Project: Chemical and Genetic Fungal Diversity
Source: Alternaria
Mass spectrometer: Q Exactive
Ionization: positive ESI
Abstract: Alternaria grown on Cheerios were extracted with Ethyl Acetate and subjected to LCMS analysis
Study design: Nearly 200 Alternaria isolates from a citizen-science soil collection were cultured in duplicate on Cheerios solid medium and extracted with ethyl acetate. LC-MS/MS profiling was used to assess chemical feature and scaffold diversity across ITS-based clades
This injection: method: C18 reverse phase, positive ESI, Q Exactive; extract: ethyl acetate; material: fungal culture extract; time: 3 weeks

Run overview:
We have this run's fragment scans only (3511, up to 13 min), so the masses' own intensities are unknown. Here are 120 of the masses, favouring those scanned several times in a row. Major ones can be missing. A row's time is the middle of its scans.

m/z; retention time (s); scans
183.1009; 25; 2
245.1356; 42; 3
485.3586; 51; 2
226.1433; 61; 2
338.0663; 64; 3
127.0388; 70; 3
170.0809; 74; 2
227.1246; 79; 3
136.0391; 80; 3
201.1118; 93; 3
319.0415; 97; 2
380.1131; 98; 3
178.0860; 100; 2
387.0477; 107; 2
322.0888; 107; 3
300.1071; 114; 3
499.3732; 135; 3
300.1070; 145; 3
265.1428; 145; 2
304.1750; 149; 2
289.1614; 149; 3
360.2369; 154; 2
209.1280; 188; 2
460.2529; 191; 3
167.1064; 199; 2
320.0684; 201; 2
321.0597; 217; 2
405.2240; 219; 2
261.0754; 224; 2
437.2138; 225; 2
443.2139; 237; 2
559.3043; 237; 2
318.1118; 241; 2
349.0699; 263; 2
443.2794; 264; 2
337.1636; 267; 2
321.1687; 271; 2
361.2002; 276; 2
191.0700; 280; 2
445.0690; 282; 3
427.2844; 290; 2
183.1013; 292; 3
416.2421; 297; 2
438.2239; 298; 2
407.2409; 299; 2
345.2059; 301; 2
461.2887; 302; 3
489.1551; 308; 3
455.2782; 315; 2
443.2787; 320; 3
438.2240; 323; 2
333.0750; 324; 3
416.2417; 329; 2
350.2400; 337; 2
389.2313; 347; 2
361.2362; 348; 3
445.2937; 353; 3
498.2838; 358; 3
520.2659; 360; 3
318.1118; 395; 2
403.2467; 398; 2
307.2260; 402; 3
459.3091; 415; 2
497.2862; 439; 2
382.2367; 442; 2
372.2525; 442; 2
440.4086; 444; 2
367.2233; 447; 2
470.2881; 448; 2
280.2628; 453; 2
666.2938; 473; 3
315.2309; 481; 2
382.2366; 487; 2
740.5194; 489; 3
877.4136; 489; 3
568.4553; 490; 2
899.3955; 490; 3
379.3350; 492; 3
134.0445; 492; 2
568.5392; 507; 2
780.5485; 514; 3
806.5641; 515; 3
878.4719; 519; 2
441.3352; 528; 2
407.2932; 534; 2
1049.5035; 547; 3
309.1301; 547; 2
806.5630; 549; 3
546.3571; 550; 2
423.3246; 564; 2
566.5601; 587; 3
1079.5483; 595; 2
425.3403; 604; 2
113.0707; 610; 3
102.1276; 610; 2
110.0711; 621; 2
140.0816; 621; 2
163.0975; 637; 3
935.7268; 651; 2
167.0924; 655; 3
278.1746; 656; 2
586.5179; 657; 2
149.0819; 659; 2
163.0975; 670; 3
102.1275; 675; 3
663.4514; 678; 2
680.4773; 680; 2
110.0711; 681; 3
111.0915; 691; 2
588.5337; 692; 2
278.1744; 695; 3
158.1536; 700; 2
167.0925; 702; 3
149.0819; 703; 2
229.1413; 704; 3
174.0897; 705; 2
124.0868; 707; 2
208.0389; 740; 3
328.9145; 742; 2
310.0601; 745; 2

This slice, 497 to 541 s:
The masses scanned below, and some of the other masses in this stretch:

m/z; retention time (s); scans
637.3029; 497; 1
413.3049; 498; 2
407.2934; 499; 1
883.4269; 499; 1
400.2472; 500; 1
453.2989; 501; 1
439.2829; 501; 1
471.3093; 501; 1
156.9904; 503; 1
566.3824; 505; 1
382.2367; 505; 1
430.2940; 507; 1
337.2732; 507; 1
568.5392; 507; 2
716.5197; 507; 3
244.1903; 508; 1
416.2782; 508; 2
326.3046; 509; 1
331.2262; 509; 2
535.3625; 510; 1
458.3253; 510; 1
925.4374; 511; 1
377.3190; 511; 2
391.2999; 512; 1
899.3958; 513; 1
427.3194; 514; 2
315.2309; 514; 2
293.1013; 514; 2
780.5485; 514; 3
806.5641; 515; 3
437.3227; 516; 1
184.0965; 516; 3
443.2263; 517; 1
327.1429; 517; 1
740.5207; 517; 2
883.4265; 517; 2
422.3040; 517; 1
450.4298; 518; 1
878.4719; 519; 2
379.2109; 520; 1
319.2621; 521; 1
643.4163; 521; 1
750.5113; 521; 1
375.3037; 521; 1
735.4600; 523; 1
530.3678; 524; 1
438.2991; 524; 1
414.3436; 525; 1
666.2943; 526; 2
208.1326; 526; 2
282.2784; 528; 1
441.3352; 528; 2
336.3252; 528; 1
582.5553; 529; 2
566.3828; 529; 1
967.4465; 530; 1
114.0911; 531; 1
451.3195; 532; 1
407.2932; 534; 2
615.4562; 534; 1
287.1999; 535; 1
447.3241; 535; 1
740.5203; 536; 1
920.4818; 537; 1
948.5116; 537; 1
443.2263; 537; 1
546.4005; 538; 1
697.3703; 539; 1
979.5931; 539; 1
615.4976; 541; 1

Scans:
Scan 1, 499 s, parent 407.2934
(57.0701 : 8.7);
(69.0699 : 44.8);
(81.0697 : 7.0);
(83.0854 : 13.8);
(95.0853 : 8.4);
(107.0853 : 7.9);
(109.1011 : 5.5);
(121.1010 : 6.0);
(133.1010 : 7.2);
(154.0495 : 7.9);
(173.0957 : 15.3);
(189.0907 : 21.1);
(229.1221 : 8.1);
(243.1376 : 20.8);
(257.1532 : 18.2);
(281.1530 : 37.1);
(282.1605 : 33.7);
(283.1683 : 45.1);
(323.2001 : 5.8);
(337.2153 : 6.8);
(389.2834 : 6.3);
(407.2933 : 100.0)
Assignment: Composition C28H39O2+; not identified further. (p = 0.93).
Peak formulas, by exact mass: 57.0701 C4H9+; 69.0699 C5H9+; 81.0697 C6H9+; 83.0854 C6H11+; 95.0853 C7H11+; 107.0853 C8H11+; 109.1011 C8H13+; 121.1010 C9H13+; 133.1010 C10H13+; 173.0957 C12H13O+; 189.0907 C12H13O2+; 229.1221 C15H17O2+; 243.1376 C16H19O2+; 257.1532 C17H21O2+; 281.1530 C19H21O2+; 282.1605 C19H22O2+•; 283.1683 C19H23O2+; 323.2001 C22H27O2+ (loss of C6H12); 337.2153 C23H29O2+ (loss of C5H10); 389.2834 C28H37O+ (loss of H2O); 407.2933 C28H39O2+ precursor

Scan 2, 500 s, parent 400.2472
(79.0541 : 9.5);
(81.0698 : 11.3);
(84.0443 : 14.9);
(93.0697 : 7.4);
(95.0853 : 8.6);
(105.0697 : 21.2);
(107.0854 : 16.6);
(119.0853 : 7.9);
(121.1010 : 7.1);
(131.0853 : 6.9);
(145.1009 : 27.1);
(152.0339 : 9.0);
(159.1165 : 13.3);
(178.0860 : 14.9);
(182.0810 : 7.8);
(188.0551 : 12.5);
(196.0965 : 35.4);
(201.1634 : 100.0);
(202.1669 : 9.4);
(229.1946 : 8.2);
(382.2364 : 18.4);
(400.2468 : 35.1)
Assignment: Altersetin, C24H33NO4, [M+H]+, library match (level 2). SMILES CC=CC=CC1C=CC2CC(C)CCC2C1(C)C(O)=C1C(=O)C(C(C)O)N=C1O Could also be CC=CC=CC1C=CC2CC(C)CCC2C1(C)C(=O)c1c(O)[nH]c(C(C)O)c1O. Belongs to Organoheterocyclic compounds / Pyrrolines.
Peak formulas, by exact mass: 79.0541 C6H7+; 81.0698 C6H9+; 84.0443 C4H6NO+; 93.0697 C7H9+; 95.0853 C7H11+; 105.0697 C8H9+; 107.0854 C8H11+; 119.0853 C9H11+; 121.1010 C9H13+; 131.0853 C10H11+; 145.1009 C11H13+; 152.0339 C7H6NO3+; 159.1165 C12H15+; 178.0860 C10H12NO2+; 182.0810 C9H12NO3+; 196.0965 C10H14NO3+; 201.1634 C15H21+; 382.2364 C24H32NO3+ (loss of H2O); 400.2468 C24H34NO4+ precursor

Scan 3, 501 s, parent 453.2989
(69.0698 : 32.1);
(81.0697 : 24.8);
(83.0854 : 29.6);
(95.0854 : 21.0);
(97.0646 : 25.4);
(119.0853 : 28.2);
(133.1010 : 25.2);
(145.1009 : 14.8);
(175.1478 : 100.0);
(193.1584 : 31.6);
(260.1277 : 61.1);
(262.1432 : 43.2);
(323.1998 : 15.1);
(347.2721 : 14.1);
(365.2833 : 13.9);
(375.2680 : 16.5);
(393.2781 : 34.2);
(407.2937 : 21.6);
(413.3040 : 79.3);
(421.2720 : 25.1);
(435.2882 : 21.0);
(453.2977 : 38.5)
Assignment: Composition C29H41O4+; not identified further. (p = 0.97).
Peak formulas, by exact mass: 69.0698 C5H9+; 81.0697 C6H9+; 83.0854 C6H11+; 95.0854 C7H11+; 97.0646 C6H9O+; 119.0853 C9H11+; 133.1010 C10H13+; 145.1009 C11H13+; 175.1478 C13H19+; 193.1584 C13H21O+; 323.1998 C22H27O2+; 347.2721 C26H35+; 365.2833 C26H37O+ (loss of C3H4O3); 375.2680 C27H35O+ (loss of C2H6O3); 393.2781 C27H37O2+ (loss of C2H4O2); 407.2937 C28H39O2+ (loss of CH2O2); 421.2720 C28H37O3+ (loss of CH4O); 435.2882 C29H39O3+ (loss of H2O); 453.2977 C29H41O4+ precursor

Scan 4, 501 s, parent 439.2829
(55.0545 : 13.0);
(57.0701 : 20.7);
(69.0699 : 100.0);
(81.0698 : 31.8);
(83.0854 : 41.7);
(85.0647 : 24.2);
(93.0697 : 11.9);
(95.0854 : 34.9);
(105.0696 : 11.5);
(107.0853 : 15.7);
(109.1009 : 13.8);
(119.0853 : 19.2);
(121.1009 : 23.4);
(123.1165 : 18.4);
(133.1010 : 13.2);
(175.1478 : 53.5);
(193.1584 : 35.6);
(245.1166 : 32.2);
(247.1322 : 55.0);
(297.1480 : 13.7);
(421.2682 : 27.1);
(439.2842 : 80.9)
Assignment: Composition C28H39O4+; not identified further. (p = 1.00).
Peak formulas, by exact mass: 55.0545 C4H7+; 57.0701 C4H9+; 69.0699 C5H9+; 81.0698 C6H9+; 83.0854 C6H11+; 85.0647 C5H9O+; 93.0697 C7H9+; 95.0854 C7H11+; 105.0696 C8H9+; 107.0853 C8H11+; 109.1009 C8H13+; 119.0853 C9H11+; 121.1009 C9H13+; 123.1165 C9H15+; 133.1010 C10H13+; 175.1478 C13H19+; 193.1584 C13H21O+; 245.1166 C15H17O3+; 247.1322 C15H19O3+; 297.1480 C19H21O3+; 439.2842 C28H39O4+ precursor

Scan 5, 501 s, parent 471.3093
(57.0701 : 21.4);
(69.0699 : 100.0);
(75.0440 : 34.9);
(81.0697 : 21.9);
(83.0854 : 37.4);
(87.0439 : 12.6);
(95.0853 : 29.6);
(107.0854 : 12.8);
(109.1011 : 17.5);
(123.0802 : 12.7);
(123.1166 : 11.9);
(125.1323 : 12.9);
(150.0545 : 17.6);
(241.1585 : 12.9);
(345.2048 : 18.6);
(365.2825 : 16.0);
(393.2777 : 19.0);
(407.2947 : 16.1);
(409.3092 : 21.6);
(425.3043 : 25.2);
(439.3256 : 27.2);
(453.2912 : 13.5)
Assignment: Composition C29H43O5+; not identified further. (p = 0.99).
Peak formulas, by exact mass: 57.0701 C4H9+; 69.0699 C5H9+; 75.0440 C3H7O2+; 81.0697 C6H9+; 83.0854 C6H11+; 87.0439 C4H7O2+; 95.0853 C7H11+; 107.0854 C8H11+; 109.1011 C8H13+; 123.0802 C8H11O+; 123.1166 C9H15+; 125.1323 C9H17+; 241.1585 C17H21O+; 345.2048 C21H29O4+; 365.2825 C26H37O+; 393.2777 C27H37O2+ (loss of C2H6O3); 407.2947 C28H39O2+ (loss of CH2O2 + H2O); 409.3092 C28H41O2+ (loss of CH2O3); 425.3043 C28H41O3+ (loss of CH2O2)

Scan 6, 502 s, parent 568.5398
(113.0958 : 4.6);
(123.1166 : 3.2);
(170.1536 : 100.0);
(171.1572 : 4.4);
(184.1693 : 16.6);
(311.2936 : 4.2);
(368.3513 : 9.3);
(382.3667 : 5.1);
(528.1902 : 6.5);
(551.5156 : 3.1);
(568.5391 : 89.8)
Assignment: Ion C34H70N3O3+; neutral C34H69N3O3, RDBE 2; structure open.
Peak formulas, by exact mass: 113.0958 C7H13O+; 170.1536 C10H20NO+; 184.1693 C11H22NO+; 311.2936 C20H39O2+; 368.3513 C23H46NO2+; 382.3667 C24H48NO2+; 568.5391 C34H70N3O3+ precursor

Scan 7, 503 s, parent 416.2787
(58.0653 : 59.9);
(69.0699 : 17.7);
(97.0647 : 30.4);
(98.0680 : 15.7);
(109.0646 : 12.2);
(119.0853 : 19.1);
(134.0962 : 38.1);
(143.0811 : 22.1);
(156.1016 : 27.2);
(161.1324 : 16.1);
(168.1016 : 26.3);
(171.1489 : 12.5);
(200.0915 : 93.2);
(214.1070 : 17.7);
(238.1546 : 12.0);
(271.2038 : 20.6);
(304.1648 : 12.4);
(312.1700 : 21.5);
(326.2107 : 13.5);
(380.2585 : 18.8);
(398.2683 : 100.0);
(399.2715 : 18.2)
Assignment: Likely formula C25H37NO4 ([M+H]+, ion C25H38NO4+). (p = 0.97).
Peak formulas, by exact mass: 58.0653 C3H8N+; 69.0699 C5H9+; 97.0647 C6H9O+; 109.0646 C7H9O+; 119.0853 C9H11+; 134.0962 C9H12N+; 156.1016 C8H14NO2+; 161.1324 C12H17+; 168.1016 C9H14NO2+; 200.0915 C9H14NO4+; 214.1070 C10H16NO4+; 326.2107 C21H28NO2+ (loss of C4H10O2); 380.2585 C25H34NO2+ (loss of 2 H2O); 398.2683 C25H36NO3+ (loss of H2O)
Chance of each structure for C25H37NO4 [M+H]+: CC1CC(C)C2C(C=CC(C3(C)OC3C)C2C(=O)C2=C(O)C(C(C)C)N(C)C2=O)C1: 0.28; not listed: 0.72

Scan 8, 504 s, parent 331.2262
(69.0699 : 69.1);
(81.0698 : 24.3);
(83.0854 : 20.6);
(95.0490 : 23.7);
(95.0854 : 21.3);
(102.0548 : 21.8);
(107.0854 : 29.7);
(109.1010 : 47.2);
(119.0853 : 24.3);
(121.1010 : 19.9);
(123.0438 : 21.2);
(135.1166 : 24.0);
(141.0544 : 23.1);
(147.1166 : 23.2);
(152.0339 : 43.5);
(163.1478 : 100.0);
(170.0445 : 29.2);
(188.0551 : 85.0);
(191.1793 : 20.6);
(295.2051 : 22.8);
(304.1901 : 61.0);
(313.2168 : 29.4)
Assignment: Composition C21H31O3+; not identified further. (p = 0.97).
Peak formulas, by exact mass: 69.0699 C5H9+; 81.0698 C6H9+; 83.0854 C6H11+; 95.0490 C6H7O+; 95.0854 C7H11+; 107.0854 C8H11+; 109.1010 C8H13+; 119.0853 C9H11+; 121.1010 C9H13+; 123.0438 C7H7O2+; 135.1166 C10H15+; 141.0544 C7H9O3+; 147.1166 C11H15+; 163.1478 C12H19+; 191.1793 C14H23+; 295.2051 C21H27O+ (loss of 2 H2O)

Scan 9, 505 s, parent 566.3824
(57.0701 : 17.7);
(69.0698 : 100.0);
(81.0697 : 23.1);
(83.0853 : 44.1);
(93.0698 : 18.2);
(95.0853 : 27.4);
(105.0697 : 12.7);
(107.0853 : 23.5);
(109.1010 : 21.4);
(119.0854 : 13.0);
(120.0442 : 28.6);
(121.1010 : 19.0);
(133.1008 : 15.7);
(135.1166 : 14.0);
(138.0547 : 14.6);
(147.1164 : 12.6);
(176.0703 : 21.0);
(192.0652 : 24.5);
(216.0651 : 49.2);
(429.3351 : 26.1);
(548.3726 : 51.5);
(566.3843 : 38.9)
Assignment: Tentative composition C35H52NO5+. (p = 0.85).
Peak formulas, by exact mass: 57.0701 C4H9+; 69.0698 C5H9+; 81.0697 C6H9+; 83.0853 C6H11+; 93.0698 C7H9+; 95.0853 C7H11+; 105.0697 C8H9+; 107.0853 C8H11+; 109.1010 C8H13+; 119.0854 C9H11+; 120.0442 C7H6NO+; 121.1010 C9H13+; 133.1008 C10H13+; 135.1166 C10H15+; 138.0547 C7H8NO2+; 147.1164 C11H15+; 176.0703 C10H10NO2+; 192.0652 C10H10NO3+; 216.0651 C12H10NO3+; 429.3351 C28H45O3+; 548.3726 C35H50NO4+ (loss of H2O); 566.3843 C35H52NO5+ precursor

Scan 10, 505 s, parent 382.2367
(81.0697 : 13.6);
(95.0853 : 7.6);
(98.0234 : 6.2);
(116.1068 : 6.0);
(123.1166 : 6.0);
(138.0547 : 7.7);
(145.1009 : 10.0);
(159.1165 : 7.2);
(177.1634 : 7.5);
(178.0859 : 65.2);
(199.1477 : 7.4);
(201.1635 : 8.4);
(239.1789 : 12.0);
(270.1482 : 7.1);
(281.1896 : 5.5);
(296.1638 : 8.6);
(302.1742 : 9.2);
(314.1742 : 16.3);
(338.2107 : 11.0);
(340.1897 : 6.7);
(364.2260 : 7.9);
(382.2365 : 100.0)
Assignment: Composition C24H32NO3+; not identified further. (p = 0.99).
Peak formulas, by exact mass: 81.0697 C6H9+; 95.0853 C7H11+; 98.0234 C4H4NO2+; 116.1068 C6H14NO+; 123.1166 C9H15+; 138.0547 C7H8NO2+; 145.1009 C11H13+; 159.1165 C12H15+; 177.1634 C13H21+; 178.0859 C10H12NO2+; 199.1477 C15H19+; 201.1635 C15H21+; 239.1789 C18H23+; 270.1482 C17H20NO2+; 281.1896 C20H25O+; 296.1638 C19H22NO2+ (loss of C5H10O); 302.1742 C18H24NO3+ (loss of C6H8); 314.1742 C19H24NO3+ (loss of C5H8); 338.2107 C22H28NO2+ (loss of C2H4O); 340.1897 C21H26NO3+ (loss of C3H6); 364.2260 C24H30NO2+ (loss of H2O); 382.2365 C24H32NO3+ precursor
Chance of each structure for C24H33NO4 [M+H-H2O]+: CC=CC=CC1C=CC2CC(C)CCC2C1(C)C(=O)c1c(O)[nH]c(C(C)O)c1O: 0.11; not listed: 0.89

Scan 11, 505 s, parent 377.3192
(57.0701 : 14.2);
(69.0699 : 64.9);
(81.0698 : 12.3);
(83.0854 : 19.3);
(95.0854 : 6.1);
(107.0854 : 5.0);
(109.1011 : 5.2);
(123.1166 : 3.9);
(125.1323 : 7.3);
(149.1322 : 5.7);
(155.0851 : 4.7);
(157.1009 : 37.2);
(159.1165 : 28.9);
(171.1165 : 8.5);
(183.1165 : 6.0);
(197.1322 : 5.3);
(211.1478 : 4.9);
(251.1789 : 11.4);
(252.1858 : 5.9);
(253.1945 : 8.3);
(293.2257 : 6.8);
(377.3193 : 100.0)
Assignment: Composition C28H41+; not identified further. (p = 0.99).
Peak formulas, by exact mass: 57.0701 C4H9+; 69.0699 C5H9+; 81.0698 C6H9+; 83.0854 C6H11+; 95.0854 C7H11+; 107.0854 C8H11+; 109.1011 C8H13+; 123.1166 C9H15+; 125.1323 C9H17+; 149.1322 C11H17+; 155.0851 C12H11+; 157.1009 C12H13+; 159.1165 C12H15+; 171.1165 C13H15+; 183.1165 C14H15+; 197.1322 C15H17+; 211.1478 C16H19+; 251.1789 C19H23+; 253.1945 C19H25+; 293.2257 C22H29+ (loss of C6H12); 377.3193 C28H41+ precursor

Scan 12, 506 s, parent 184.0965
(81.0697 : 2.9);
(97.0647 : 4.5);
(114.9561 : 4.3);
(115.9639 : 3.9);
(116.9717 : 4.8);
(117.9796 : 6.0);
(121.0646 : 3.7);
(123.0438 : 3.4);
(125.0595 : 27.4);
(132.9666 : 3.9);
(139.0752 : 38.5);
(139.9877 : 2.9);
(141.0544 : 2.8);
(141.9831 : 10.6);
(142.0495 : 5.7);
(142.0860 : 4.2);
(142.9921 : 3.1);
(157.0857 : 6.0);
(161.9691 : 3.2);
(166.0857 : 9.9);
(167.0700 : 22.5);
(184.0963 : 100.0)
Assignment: Composition C9H14NO3+; not identified further. (p = 0.99).
Peak formulas, by exact mass: 81.0697 C6H9+; 97.0647 C6H9O+ (loss of C3H5NO2); 121.0646 C8H9O+ (loss of CH5NO2); 123.0438 C7H7O2+ (loss of C2H7NO); 125.0595 C7H9O2+ (loss of C2H5NO); 139.0752 C8H11O2+ (loss of CH3NO); 141.0544 C7H9O3+ (loss of C2H5N); 142.0495 C6H8NO3+ (loss of C3H6); 142.0860 C7H12NO2+ (loss of C2H2O); 157.0857 C8H13O3+ (loss of HCN); 166.0857 C9H12NO2+ (loss of H2O); 167.0700 C9H11O3+ (loss of NH3); 184.0963 C9H14NO3+ precursor
Chance of each structure for C9H13NO3 [M+H]+: 3-Aipta, CC(=O)C1=C(O)C(C(C)C)NC1=O: 0.10; not listed: 0.90

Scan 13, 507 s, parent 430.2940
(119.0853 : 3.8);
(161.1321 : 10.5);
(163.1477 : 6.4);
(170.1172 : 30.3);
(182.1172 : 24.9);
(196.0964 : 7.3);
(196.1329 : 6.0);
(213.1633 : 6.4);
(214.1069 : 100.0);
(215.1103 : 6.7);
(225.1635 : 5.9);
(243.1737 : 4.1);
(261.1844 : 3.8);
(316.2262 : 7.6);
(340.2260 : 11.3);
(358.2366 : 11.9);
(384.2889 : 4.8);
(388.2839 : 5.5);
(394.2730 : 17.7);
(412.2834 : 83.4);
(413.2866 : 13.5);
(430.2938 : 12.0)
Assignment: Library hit: CCC(C)c1c(O)c(C(=O)C2C3C(C)CC(C)CC3C=CC2C2(C)OC2C)c(O)n1C; C26H39NO4; [M+H]+.
Peak formulas, by exact mass: 119.0853 C9H11+; 161.1321 C12H17+; 163.1477 C12H19+; 170.1172 C9H16NO2+ from *c1c(O)c(C(C)CC)n(C)c1O; 182.1172 C10H16NO2+; 196.0964 C10H14NO3+ from *C(=O)c1c(O)c(C(C)CC)n(C)c1O; 196.1329 C11H18NO2+; 213.1633 C16H21+; 214.1069 C10H16NO4+; 225.1635 C17H21+; 243.1737 C17H23O+; 261.1844 C17H25O2+ from *C(=O)C1C2C(C)CC(C)CC2C=CC1C1(C)OC1C; 316.2262 C20H30NO2+; 340.2260 C22H30NO2+ (loss of C4H10O2); 358.2366 C22H32NO3+ from *C1C=CC2CC(C)CC(C)C2C1C(=O)c1c(O)c(C(C)CC)n(C)c1O; 384.2889 C25H38NO2+ (loss of CH2O2); 388.2839 C24H38NO3+ (loss of C2H2O); 394.2730 C26H36NO2+ (loss of 2 H2O); 412.2834 C26H38NO3+ (loss of H2O); 430.2938 C26H40NO4+ precursor

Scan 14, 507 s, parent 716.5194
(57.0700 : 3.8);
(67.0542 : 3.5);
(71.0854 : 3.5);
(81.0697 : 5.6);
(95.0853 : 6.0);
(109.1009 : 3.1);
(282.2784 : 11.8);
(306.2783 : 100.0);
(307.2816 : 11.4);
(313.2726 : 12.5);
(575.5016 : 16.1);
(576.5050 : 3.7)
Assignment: Lipid PE 34:2 (C39H74NO8P, [M+H]+); chains and positions are not fixed. (p = 0.94).
Peak formulas, by exact mass: 81.0697 C6H9+; 95.0853 C7H11+; 282.2784 C18H36NO+; 306.2783 C20H36NO+; 313.2726 C19H37O3+; 575.5016 C37H67O4+

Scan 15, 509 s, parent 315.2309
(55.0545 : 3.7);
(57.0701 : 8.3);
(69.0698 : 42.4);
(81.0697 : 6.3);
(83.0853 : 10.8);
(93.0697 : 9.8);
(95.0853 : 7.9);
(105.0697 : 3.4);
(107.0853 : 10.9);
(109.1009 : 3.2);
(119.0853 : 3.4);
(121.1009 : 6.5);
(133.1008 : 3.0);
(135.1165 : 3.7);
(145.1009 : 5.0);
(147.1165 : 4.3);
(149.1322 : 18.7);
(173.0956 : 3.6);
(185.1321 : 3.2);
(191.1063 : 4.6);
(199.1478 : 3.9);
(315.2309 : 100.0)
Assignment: Composition C21H31O2+; not identified further. (p = 1.00).
Peak formulas, by exact mass: 55.0545 C4H7+; 57.0701 C4H9+; 69.0698 C5H9+; 81.0697 C6H9+; 83.0853 C6H11+; 93.0697 C7H9+; 95.0853 C7H11+; 105.0697 C8H9+; 107.0853 C8H11+; 109.1009 C8H13+; 119.0853 C9H11+; 121.1009 C9H13+; 133.1008 C10H13+; 135.1165 C10H15+; 145.1009 C11H13+; 147.1165 C11H15+; 149.1322 C11H17+; 173.0956 C12H13O+; 185.1321 C14H17+; 191.1063 C12H15O2+; 199.1478 C15H19+; 315.2309 C21H31O2+ precursor

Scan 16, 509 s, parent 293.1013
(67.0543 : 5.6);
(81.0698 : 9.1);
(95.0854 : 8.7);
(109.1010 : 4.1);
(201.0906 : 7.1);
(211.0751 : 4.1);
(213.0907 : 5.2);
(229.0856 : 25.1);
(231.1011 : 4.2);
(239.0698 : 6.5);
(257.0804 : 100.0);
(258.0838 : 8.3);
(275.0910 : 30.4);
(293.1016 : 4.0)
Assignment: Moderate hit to Altenuene, COc1cc(O)c2c(c1)C1=CC(O)C(O)CC1(C)OC2=O; C15H16O6 as [M+H]+. The formula is firmer than the structure. Compound class: Organoheterocyclic compounds / Benzopyrans.
Peak formulas, by exact mass: 201.0906 C13H13O2+ (loss of C2H4O4); 211.0751 C14H11O2+; 213.0907 C14H13O2+ (loss of CH4O4); 229.0856 C14H13O3+ (loss of CH2O2 + H2O); 231.1011 C14H15O3+ (loss of CH2O3); 239.0698 C15H11O3+ (loss of 3 H2O); 257.0804 C15H13O4+ (loss of 2 H2O); 275.0910 C15H15O5+ (loss of H2O); 293.1016 C15H17O6+ precursor

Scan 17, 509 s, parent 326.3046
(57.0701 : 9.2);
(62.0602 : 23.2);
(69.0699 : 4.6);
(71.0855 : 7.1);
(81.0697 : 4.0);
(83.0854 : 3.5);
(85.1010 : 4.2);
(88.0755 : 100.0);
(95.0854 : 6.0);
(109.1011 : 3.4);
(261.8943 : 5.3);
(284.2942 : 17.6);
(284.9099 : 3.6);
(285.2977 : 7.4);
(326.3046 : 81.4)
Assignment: Composition C20H40NO2+; not identified further. (p = 1.00).
Peak formulas, by exact mass: 57.0701 C4H9+; 62.0602 C2H8NO+; 69.0699 C5H9+; 71.0855 C5H11+; 85.1010 C6H13+; 88.0755 C4H10NO+; 95.0854 C7H11+; 284.2942 C18H38NO+ (loss of C2H2O); 326.3046 C20H40NO2+ precursor

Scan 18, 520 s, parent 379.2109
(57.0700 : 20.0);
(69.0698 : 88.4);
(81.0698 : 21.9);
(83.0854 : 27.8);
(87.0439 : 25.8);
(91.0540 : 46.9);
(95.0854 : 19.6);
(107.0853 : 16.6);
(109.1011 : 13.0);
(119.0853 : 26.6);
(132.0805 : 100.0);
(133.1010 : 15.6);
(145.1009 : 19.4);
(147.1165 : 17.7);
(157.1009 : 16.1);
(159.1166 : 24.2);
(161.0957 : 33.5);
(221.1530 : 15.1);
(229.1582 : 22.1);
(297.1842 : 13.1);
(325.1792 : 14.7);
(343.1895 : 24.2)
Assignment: Likely formula C21H30O6 ([M+H]+, ion C21H31O6+). (p = 0.72).
Peak formulas, by exact mass: 57.0700 C4H9+; 69.0698 C5H9+; 81.0698 C6H9+; 83.0854 C6H11+; 87.0439 C4H7O2+; 91.0540 C7H7+; 95.0854 C7H11+; 107.0853 C8H11+; 109.1011 C8H13+; 119.0853 C9H11+; 133.1010 C10H13+; 145.1009 C11H13+; 147.1165 C11H15+; 157.1009 C12H13+; 159.1166 C12H15+; 161.0957 C11H13O+; 221.1530 C14H21O2+; 229.1582 C16H21O+; 297.1842 C20H25O2+; 325.1792 C21H25O3+ (loss of 3 H2O); 343.1895 C21H27O4+ (loss of 2 H2O)

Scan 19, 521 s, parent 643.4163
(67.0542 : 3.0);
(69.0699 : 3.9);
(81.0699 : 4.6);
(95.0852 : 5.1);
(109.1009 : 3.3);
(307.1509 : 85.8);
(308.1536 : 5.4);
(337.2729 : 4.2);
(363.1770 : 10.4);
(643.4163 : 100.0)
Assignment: Candidate ion formulas, none certain: C36H60NaO8+, score 0.64. If right, neutral C36H60O8, [M+Na]+. If C36H60NaO8+: assigned product ions: 363.1770 C18H28NaO6+, 337.2729 C21H37O3+, 307.1509 C15H24NaO5+, 95.0852 C7H11+, 81.0699 C6H9+, 69.0699 C5H9+.

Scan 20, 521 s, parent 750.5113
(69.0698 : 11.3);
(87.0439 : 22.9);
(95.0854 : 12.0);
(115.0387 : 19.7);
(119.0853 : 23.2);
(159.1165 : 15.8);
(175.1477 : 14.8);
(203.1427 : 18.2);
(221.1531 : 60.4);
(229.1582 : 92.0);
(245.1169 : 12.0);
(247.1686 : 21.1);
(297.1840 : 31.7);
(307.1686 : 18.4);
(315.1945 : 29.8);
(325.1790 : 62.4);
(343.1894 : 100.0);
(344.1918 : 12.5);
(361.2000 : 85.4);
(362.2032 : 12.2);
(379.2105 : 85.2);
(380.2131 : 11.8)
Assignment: Candidate ion formulas, none certain: C42H72NO10+, score 0.20. Low-mass fragments fit 159.1165 C12H15+, 119.0853 C9H11+, 115.0387 C5H7O3+, 95.0854 C7H11+, 87.0439 C4H7O2+, 69.0698 C5H9+.

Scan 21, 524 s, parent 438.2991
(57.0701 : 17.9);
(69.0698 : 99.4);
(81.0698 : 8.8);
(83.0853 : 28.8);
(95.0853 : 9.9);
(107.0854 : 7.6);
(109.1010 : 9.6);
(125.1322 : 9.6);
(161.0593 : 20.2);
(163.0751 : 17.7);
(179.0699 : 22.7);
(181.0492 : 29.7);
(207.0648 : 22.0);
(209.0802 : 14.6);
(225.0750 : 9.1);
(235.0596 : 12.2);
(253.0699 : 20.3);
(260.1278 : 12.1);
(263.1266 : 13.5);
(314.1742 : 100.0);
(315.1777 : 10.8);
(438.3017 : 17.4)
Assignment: Likely formula C28H39NO3 ([M+H]+, ion C28H40NO3+). A better scan would help confirm this. (p = 0.80).
Peak formulas, by exact mass: 57.0701 C4H9+; 69.0698 C5H9+; 81.0698 C6H9+; 83.0853 C6H11+; 95.0853 C7H11+; 107.0854 C8H11+; 109.1010 C8H13+; 125.1322 C9H17+; 161.0593 C10H9O2+; 163.0751 C10H11O2+; 179.0699 C10H11O3+; 260.1278 C15H18NO3+; 314.1742 C19H24NO3+; 438.3017 C28H40NO3+ precursor

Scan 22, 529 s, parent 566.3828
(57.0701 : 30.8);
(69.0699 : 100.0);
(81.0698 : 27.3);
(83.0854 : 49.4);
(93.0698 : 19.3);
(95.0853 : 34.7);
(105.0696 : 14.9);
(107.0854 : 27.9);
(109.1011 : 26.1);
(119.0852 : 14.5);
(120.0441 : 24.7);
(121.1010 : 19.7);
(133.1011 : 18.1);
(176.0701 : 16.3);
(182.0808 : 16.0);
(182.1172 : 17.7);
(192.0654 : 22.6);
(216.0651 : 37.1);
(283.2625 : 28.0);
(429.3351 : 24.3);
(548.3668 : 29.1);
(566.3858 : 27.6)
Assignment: Likely formula C35H51NO5 ([M+H]+, ion C35H52NO5+). (p = 0.83).
Peak formulas, by exact mass: 57.0701 C4H9+; 69.0699 C5H9+; 81.0698 C6H9+; 83.0854 C6H11+; 93.0698 C7H9+; 95.0853 C7H11+; 105.0696 C8H9+; 107.0854 C8H11+; 109.1011 C8H13+; 119.0852 C9H11+; 120.0441 C7H6NO+; 121.1010 C9H13+; 133.1011 C10H13+; 176.0701 C10H10NO2+; 182.0808 C9H12NO3+; 182.1172 C10H16NO2+; 192.0654 C10H10NO3+; 216.0651 C12H10NO3+; 283.2625 C18H35O2+; 429.3351 C28H45O3+; 566.3858 C35H52NO5+ precursor

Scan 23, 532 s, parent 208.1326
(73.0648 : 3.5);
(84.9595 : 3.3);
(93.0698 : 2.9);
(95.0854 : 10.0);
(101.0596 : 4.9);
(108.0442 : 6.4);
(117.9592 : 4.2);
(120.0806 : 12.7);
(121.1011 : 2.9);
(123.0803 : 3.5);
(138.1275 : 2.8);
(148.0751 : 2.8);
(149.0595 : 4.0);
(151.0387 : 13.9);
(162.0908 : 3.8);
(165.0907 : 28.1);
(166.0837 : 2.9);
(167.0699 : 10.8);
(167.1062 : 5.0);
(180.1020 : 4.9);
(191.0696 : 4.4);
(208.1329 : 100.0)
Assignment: Composition C12H18NO2+; not identified further. (p = 0.97).
Peak formulas, by exact mass: 73.0648 C4H9O+; 93.0698 C7H9+; 95.0854 C7H11+; 101.0596 C5H9O2+; 108.0442 C6H6NO+; 120.0806 C8H10N+ (loss of C4H8O2); 121.1011 C9H13+ (loss of C3H5NO2); 123.0803 C8H11O+ (loss of C4H7NO); 138.1275 C9H16N+ (loss of C3H2O2); 148.0751 C9H10NO+ (loss of C3H8O); 149.0595 C9H9O2+ (loss of C3H9N); 162.0908 C10H12NO+ (loss of C2H6O); 165.0907 C10H13O2+ (loss of C2H5N); 167.1062 C10H15O2+ (loss of C2H3N); 180.1020 C10H14NO2+ (loss of C2H4); 208.1329 C12H18NO2+ precursor

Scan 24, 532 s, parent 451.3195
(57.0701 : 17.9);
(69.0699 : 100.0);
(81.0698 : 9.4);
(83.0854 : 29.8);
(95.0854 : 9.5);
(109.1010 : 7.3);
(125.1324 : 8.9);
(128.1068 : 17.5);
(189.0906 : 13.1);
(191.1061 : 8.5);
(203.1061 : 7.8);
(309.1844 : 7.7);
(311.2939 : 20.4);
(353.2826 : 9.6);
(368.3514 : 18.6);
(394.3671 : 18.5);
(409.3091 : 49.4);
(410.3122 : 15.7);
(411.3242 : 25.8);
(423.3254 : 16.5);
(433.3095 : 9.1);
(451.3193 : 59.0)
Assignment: Composition C30H43O3+; not identified further. (p = 0.95).
Peak formulas, by exact mass: 57.0701 C4H9+; 69.0699 C5H9+; 81.0698 C6H9+; 83.0854 C6H11+; 95.0854 C7H11+; 109.1010 C8H13+; 125.1324 C9H17+; 189.0906 C12H13O2+; 191.1061 C12H15O2+; 203.1061 C13H15O2+; 309.1844 C21H25O2+; 353.2826 C25H37O+ (loss of C5H6O2); 409.3091 C28H41O2+ (loss of C2H2O); 423.3254 C29H43O2+ (loss of CO); 433.3095 C30H41O2+ (loss of H2O); 451.3193 C30H43O3+ precursor

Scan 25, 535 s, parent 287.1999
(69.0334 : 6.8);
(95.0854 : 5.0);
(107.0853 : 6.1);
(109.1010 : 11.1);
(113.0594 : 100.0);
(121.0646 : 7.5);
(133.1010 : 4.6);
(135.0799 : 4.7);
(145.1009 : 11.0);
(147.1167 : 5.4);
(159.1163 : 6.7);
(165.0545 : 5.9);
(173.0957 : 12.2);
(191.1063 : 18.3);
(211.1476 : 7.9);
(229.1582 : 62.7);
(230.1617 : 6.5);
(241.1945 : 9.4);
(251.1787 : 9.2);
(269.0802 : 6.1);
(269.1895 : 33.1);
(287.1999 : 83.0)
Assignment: Composition C19H27O2+; not identified further. (p = 1.00).
Peak formulas, by exact mass: 69.0334 C4H5O+; 95.0854 C7H11+; 107.0853 C8H11+; 109.1010 C8H13+; 113.0594 C6H9O2+; 121.0646 C8H9O+; 133.1010 C10H13+; 135.0799 C9H11O+; 145.1009 C11H13+; 147.1167 C11H15+; 159.1163 C12H15+; 173.0957 C12H13O+; 191.1063 C12H15O2+ (loss of C7H12); 211.1476 C16H19+ (loss of C3H8O2); 229.1582 C16H21O+ (loss of C3H6O); 241.1945 C18H25+ (loss of CH2O2); 251.1787 C19H23+ (loss of 2 H2O); 269.1895 C19H25O+ (loss of H2O); 287.1999 C19H27O2+ precursor

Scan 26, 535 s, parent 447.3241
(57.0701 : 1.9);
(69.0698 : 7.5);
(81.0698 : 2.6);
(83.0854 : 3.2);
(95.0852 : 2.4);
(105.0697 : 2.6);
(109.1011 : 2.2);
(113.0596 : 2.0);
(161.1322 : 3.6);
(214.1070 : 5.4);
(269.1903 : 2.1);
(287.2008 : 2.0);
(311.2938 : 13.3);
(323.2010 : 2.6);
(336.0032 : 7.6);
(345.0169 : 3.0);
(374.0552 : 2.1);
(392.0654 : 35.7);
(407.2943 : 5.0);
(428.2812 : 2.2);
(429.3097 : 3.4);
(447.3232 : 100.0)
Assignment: Low-mass fragments fit 161.1322 C12H17+, 113.0596 C6H9O2+, 109.1011 C8H13+, 105.0697 C8H9+, 95.0852 C7H11+, 83.0854 C6H11+, 81.0698 C6H9+, 69.0698 C5H9+, 57.0701 C4H9+.

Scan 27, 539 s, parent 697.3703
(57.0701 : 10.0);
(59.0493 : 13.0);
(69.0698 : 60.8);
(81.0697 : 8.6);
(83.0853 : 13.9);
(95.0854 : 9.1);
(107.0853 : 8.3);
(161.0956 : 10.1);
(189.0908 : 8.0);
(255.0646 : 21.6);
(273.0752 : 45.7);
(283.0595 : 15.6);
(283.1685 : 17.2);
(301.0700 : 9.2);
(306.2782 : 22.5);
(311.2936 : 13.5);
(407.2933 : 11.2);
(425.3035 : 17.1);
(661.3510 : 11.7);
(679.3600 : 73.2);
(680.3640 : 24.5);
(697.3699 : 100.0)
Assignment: Candidate ion formulas, none certain: C43H53O8+, score 0.69; C42H50N4NaO4+, score 0.10. If right, neutral C43H52O8, [M+H]+. If C43H53O8+: assigned ions: 679.3600 C43H51O7+, 661.3510 C43H49O6+, 425.3035 C28H41O3+, 407.2933 C28H39O2+, 311.2936 C20H39O2+, 301.0700 C16H13O6+, 283.1685 C19H23O2+, 283.0595 C16H11O5+, 273.0752 C15H13O5+, 255.0646 C15H11O4+, 189.0908 C12H13O2+, 161.0956 C11H13O+, 107.0853 C8H11+, 95.0854 C7H11+, 83.0853 C6H11+, 81.0697 C6H9+, 69.0698 C5H9+, 59.0493 C3H7O+, 57.0701 C4H9+. Losses from the precursor: H2O to 679.3600, 2 H2O to 661.3510.

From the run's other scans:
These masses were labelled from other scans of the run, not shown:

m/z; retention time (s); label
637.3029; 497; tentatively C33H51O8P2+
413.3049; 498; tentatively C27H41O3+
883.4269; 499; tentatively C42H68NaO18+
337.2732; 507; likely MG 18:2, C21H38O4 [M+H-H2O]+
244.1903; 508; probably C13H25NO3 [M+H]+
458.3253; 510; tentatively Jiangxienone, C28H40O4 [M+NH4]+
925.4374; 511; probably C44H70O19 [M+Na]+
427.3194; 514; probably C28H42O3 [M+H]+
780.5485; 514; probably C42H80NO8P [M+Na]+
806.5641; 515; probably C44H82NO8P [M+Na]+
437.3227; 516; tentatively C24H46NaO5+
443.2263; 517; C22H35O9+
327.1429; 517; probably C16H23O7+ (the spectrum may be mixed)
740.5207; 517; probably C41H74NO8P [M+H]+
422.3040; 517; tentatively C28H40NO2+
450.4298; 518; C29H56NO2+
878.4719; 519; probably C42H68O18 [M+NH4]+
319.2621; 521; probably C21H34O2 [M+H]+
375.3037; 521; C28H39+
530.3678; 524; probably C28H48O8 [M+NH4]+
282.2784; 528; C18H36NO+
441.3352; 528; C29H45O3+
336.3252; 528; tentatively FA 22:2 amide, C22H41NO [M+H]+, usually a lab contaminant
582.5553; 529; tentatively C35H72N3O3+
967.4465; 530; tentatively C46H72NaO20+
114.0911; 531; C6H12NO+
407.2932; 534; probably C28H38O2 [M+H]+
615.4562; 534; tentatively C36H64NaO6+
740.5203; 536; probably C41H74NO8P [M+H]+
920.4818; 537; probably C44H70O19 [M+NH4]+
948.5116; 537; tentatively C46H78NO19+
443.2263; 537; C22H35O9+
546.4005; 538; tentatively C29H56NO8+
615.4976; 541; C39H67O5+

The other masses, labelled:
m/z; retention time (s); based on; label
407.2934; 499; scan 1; C28H39O2+
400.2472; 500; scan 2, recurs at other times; putatively Altersetin or an isomer, C24H33NO4 [M+H]+ (perhaps background, or a peak's tail)
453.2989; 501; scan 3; C29H41O4+
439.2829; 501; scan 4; C28H39O4+
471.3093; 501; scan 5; C29H43O5+
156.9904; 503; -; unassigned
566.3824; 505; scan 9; tentatively C35H52NO5+
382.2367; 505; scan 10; C24H32NO3+
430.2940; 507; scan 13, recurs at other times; putatively CCC(C)c1c(O)c(C(=O)C2C3C(C)CC(C)CC3C=CC2C2(C)OC2C)c(O)n1C, C26H39NO4 [M+H]+ (perhaps background, or a peak's tail)
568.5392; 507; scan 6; C34H70N3O3+
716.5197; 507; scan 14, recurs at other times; PE 34:2, C39H74NO8P [M+H]+ (perhaps background, or a peak's tail)
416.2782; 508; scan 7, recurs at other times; probably C25H37NO4 [M+H]+ (perhaps background, or a peak's tail)
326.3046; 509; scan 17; C20H40NO2+
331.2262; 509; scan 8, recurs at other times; C21H31O3+ (perhaps background, or a peak's tail)
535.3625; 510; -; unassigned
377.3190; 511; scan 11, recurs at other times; C28H41+ (perhaps background, or a peak's tail)
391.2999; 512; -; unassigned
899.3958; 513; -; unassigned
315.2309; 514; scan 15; C21H31O2+
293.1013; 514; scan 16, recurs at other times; tentatively Altenuene or an isomer, C15H16O6 [M+H]+ (perhaps background, or a peak's tail)
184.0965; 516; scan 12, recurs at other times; C9H14NO3+ (perhaps background, or a peak's tail)
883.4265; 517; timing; probably [M+Na]+ of the molecule that gives 878.4719 (C42H68O18)
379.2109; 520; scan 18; probably C21H30O6 [M+H]+
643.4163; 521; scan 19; unassigned
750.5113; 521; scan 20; unassigned
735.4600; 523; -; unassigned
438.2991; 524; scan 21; probably C28H39NO3 [M+H]+
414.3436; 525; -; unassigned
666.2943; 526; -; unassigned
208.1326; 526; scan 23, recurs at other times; C12H18NO2+ (perhaps background, or a peak's tail)
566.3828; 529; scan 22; probably C35H51NO5 [M+H]+
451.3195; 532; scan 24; C30H43O3+
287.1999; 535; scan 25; C19H27O2+
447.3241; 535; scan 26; unassigned
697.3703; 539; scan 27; unassigned
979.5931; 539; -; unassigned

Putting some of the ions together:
- At 519 s, 2 masses probably come from one molecule, C42H68O18: 878.4719 [M+NH4]+ and 883.4265 [M+Na]+.